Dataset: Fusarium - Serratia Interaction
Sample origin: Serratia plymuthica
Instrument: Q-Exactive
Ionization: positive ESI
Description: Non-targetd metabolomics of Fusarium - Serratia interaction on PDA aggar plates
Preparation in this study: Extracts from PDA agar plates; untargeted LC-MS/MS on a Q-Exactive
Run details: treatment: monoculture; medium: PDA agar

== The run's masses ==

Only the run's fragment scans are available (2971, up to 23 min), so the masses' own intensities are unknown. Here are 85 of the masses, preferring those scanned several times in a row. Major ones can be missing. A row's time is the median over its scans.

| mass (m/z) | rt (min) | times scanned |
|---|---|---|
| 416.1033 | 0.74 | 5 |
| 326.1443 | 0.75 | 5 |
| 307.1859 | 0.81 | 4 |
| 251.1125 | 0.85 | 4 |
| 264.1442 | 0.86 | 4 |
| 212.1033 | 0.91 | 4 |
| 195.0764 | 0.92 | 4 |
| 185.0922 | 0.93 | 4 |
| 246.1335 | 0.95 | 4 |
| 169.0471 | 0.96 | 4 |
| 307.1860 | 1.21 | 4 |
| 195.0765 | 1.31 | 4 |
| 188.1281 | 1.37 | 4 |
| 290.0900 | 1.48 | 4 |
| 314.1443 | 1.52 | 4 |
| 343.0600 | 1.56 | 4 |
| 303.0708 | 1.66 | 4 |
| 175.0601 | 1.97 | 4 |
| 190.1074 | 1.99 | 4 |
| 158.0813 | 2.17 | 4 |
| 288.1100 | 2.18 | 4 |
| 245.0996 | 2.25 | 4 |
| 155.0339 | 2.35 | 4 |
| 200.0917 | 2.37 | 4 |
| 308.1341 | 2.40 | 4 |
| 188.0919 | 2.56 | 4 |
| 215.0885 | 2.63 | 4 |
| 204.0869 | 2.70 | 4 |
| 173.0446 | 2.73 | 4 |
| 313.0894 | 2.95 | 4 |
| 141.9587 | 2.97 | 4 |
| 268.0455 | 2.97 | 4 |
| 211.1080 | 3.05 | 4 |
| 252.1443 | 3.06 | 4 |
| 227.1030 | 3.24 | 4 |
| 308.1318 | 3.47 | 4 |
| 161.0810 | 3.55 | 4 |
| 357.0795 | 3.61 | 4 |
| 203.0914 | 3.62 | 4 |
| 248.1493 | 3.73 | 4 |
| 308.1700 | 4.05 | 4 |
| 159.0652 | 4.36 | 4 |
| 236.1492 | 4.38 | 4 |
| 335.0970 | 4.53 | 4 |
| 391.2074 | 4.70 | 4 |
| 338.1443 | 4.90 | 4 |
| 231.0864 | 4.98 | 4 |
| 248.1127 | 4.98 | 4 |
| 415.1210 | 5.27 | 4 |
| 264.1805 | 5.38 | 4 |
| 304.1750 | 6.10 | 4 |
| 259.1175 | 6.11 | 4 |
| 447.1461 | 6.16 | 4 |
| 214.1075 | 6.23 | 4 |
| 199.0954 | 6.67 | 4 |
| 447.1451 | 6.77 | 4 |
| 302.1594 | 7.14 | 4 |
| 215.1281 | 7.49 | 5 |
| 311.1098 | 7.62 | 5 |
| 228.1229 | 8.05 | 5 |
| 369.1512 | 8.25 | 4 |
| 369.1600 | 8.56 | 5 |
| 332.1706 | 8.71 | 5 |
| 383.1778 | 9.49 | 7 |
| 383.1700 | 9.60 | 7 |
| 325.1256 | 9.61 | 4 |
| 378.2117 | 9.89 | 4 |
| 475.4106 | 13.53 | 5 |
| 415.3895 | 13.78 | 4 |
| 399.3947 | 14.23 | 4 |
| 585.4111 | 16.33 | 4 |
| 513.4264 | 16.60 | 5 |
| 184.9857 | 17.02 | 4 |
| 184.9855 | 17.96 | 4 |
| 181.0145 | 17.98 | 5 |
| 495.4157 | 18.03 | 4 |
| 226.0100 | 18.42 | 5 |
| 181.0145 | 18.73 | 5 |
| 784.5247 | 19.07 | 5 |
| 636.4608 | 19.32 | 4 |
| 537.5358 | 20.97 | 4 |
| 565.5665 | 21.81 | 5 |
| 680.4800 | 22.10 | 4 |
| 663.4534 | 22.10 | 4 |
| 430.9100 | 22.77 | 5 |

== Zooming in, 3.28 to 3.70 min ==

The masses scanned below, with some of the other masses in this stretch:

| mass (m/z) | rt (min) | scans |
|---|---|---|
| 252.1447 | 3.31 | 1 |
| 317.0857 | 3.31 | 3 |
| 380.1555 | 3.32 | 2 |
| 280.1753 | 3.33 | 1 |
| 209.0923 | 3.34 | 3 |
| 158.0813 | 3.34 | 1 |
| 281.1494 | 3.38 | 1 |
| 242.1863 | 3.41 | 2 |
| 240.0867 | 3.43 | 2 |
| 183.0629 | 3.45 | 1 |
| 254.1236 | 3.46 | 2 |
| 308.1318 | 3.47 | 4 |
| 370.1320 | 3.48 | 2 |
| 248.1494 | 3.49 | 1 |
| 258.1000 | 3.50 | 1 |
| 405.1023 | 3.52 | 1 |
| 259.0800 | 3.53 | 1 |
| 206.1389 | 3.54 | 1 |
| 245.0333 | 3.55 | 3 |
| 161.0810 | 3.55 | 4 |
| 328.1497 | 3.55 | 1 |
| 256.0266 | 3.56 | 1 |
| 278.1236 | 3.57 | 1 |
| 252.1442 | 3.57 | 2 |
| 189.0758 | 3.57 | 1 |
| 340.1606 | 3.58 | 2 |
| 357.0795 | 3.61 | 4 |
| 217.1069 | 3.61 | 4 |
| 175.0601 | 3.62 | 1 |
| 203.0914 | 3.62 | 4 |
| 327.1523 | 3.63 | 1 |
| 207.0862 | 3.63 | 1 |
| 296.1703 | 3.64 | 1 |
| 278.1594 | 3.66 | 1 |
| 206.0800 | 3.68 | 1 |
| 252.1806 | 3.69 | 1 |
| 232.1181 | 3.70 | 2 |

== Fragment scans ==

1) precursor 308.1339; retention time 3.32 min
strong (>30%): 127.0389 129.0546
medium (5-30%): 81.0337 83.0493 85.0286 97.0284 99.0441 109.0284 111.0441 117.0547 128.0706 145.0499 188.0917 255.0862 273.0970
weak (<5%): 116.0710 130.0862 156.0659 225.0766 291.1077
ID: Ion C12H22NO8+, likely [M+NH4]+ of C12H18O8; structure open.
Peaks: 81.0337: C5H5O+; 83.0493: C5H7O+; 85.0286: C4H5O2+; 97.0284: C5H5O2+; 99.0441: C5H7O2+; 109.0284: C6H5O2+; 111.0441: C6H7O2+; 117.0547: C5H9O3+; 127.0389: C6H7O3+; 129.0546: C6H9O3+; 145.0499: C6H9O4+; 188.0917: C8H14NO4+; 255.0862: C12H15O6+ (loss of 2 H2O + NH3); 273.0970: C12H17O7+ (loss of H2O + NH3)

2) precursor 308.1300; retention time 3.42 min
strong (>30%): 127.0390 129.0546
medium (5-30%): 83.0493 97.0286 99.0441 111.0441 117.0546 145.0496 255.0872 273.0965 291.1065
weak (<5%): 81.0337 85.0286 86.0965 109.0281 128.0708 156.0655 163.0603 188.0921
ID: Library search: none. Tentative formulas, best first: C16H22NO3S+ 0.12. By mass alone: 127.0390 C6H7O3+, 117.0546 C5H9O3+, 111.0441 C6H7O2+, 99.0441 C5H7O2+, 97.0286 C5H5O2+, 83.0493 C5H7O+.

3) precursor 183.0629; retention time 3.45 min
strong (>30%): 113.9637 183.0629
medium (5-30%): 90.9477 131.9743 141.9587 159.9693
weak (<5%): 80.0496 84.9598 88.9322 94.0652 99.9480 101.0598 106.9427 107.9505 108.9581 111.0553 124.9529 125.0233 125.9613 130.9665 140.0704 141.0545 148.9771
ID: Tentative composition C7H12NaO4+.

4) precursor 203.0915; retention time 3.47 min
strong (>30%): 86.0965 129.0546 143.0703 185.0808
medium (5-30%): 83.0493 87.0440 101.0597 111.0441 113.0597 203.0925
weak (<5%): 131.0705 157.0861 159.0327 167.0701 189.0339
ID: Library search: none. No confident formula. Mass differences fit H2O to 185.0808, C2H4O2 to 143.0703. By mass alone: 87.0440 C4H7O2+, 83.0493 C5H7O+.

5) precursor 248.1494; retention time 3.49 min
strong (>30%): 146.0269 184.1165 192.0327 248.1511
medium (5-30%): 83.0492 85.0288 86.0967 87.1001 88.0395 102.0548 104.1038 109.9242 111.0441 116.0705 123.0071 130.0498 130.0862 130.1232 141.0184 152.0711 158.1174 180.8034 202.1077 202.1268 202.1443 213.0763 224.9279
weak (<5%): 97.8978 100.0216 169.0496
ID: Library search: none. No confident formula. By mass alone: 130.1232 C7H16NO+, 130.0498 C5H8NO3+, 116.0705 C5H10NO2+, 102.0548 C4H8NO2+, 88.0395 C3H6NO2+, 86.0967 C5H12N+, 85.0288 C4H5O2+, 83.0492 C5H7O+.

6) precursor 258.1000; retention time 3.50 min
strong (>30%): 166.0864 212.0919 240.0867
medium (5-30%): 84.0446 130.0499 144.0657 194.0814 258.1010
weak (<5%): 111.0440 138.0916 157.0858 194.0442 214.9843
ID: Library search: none. No confident formula. By mass alone: 84.0446 C4H6NO+.

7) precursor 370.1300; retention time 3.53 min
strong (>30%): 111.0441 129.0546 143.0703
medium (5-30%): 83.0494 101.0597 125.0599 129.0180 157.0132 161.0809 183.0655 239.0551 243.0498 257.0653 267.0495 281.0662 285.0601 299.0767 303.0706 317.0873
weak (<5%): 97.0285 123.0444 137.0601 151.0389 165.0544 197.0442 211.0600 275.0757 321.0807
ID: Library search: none. No confident formula. By mass alone: 125.0599 C7H9O2+, 83.0494 C5H7O+.

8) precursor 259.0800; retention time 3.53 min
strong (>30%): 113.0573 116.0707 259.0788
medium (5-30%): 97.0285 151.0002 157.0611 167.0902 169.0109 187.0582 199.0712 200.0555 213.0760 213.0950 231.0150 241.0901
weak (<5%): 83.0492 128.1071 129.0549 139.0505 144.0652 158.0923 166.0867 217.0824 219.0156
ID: Ion C9H16NaO7+, likely [M+Na]+ of C9H16O7; structure open. Another ion of the same compound would help confirm this.
Peaks: 83.0492: C5H7O+; 97.0285: C5H5O2+; 113.0573: C4H10NaO2+; 169.0109: C5H6NaO5+ (loss of C4H10O2); 187.0582: C6H12NaO5+ (loss of C3H4O2); 259.0788: C9H16NaO7+ (precursor)

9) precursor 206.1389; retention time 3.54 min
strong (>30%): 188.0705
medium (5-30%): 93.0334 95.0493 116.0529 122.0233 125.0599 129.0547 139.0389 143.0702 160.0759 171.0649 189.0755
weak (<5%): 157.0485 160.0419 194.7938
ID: Tentative composition C9H20NO4+. Some main peaks are unassigned, so the spectrum may be mixed.

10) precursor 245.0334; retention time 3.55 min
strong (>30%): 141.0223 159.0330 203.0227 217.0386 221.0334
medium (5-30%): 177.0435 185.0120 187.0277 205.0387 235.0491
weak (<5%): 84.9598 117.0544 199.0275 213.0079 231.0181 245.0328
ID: Reads as calcium adduct ion (CaC8H13O6+).

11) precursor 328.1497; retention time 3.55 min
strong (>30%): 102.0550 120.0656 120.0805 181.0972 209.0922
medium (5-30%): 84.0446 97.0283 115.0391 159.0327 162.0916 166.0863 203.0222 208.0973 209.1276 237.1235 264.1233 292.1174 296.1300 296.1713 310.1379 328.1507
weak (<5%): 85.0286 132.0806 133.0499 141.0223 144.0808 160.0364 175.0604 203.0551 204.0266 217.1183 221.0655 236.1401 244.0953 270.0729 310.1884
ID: Ion C14H22N3O6+, likely [M+H]+ of C14H21N3O6; structure open.
Peaks: 84.0446: C4H6NO+; 97.0283: C5H5O2+; 102.0550: C4H8NO2+; 115.0391: C5H7O3+; 120.0656: C4H10NO3+; 120.0805: C8H10N+; 162.0916: C10H12NO+; 166.0863: C9H12NO2+; 181.0972: C9H13N2O2+; 208.0973: C11H14NO3+; 209.0922: C10H13N2O3+; 209.1276: C11H17N2O2+; 237.1235: C12H17N2O3+ (loss of C2H5NO3); 328.1507: C14H22N3O6+ (precursor)

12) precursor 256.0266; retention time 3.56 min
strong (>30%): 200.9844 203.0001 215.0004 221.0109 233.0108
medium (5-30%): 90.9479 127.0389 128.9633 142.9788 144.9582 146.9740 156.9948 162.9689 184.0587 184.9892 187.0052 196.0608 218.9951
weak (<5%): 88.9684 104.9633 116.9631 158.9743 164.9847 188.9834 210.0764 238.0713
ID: Reads as iron adduct ion (FeC9H14NO4+).

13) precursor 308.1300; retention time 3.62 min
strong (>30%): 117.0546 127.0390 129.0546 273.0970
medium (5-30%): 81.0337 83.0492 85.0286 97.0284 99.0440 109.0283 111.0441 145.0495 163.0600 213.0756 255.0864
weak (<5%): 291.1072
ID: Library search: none. No confident formula. By mass alone: 117.0546 C5H9O3+, 85.0286 C4H5O2+, 83.0492 C5H7O+, 81.0337 C5H5O+.

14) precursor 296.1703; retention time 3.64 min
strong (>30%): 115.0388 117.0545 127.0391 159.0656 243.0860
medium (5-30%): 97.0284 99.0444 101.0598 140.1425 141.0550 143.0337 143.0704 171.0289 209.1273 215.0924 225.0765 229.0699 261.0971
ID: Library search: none. No confident formula. By mass alone: 117.0545 C5H9O3+, 101.0598 C5H9O2+.

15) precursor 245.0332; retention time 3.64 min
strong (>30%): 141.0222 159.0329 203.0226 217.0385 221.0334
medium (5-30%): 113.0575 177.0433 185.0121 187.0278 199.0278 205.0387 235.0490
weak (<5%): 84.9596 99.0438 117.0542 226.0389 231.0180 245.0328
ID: Reads as calcium adduct ion (CaC8H13O6+).

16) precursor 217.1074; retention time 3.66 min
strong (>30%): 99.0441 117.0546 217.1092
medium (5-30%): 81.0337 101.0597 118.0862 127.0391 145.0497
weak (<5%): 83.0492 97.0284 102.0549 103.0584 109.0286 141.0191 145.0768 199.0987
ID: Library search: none. Tentative formulas, best first: C10H17O5+ 0.89. If right, neutral C10H16O5, [M+H]+. Assuming C10H17O5+: fragment formulas: 145.0497 C6H9O4+, 127.0391 C6H7O3+, 117.0546 C5H9O3+, 101.0597 C5H9O2+, 99.0441 C5H7O2+, 81.0337 C5H5O+.

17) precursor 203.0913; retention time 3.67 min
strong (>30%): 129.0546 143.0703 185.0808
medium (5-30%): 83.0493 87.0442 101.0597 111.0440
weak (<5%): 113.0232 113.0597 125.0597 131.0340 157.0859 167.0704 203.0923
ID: Composition C9H15O5+; not identified further.
Peaks: 83.0493: C5H7O+; 87.0442: C4H7O2+; 101.0597: C5H9O2+; 111.0440: C6H7O2+ (loss of C3H8O3); 113.0597: C6H9O2+ (loss of C3H6O3); 129.0546: C6H9O3+ (loss of C3H6O2); 143.0703: C7H11O3+ (loss of C2H4O2); 185.0808: C9H13O4+ (loss of H2O); 203.0923: C9H15O5+ (precursor)

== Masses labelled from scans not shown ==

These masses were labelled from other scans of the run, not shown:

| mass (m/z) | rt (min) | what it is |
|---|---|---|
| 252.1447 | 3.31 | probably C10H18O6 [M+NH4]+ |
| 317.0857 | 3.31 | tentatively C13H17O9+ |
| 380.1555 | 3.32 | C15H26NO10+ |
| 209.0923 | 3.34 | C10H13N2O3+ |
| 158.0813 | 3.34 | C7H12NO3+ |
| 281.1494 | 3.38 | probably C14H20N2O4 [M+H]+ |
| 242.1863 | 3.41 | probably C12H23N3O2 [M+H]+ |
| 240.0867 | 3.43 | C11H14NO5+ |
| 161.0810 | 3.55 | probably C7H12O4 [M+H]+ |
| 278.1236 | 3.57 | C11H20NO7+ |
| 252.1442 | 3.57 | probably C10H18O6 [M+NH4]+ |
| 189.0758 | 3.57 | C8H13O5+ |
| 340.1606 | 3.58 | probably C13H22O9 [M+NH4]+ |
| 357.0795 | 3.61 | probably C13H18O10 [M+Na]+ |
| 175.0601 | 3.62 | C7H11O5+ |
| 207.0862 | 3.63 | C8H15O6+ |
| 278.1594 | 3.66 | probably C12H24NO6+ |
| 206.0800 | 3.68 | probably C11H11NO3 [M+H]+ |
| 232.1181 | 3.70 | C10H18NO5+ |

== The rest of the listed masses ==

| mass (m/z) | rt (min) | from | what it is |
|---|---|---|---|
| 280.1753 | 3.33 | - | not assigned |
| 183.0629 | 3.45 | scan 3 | tentatively C7H12NaO4+ |
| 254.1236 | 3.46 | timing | probably [M+NH4]+ of the molecule that gives 259.0800 (C9H16O7) |
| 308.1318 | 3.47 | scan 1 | probably C12H18O8 [M+NH4]+ |
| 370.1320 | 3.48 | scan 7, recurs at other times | not assigned (perhaps background, or a peak's tail) |
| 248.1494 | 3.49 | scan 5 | not assigned |
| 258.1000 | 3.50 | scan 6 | not assigned |
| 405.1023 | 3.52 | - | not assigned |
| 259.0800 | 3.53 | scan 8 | probably C9H16O7 [M+Na]+ |
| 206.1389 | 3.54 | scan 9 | tentatively C9H20NO4+ (the spectrum may be mixed) |
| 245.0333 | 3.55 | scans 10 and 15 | probably a calcium adduct ion |
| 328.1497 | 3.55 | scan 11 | probably C14H21N3O6 [M+H]+ |
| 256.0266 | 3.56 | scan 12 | probably an iron adduct ion |
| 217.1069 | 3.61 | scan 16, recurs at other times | not assigned (perhaps background, or a peak's tail) |
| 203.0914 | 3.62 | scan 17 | C9H15O5+ |
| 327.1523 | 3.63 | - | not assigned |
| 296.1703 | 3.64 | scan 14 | not assigned |
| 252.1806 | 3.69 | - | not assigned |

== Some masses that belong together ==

- At 3.53 min, 2 masses probably come from one molecule, C9H16O7: 259.0800 [M+Na]+ and 254.1236 [M+NH4]+.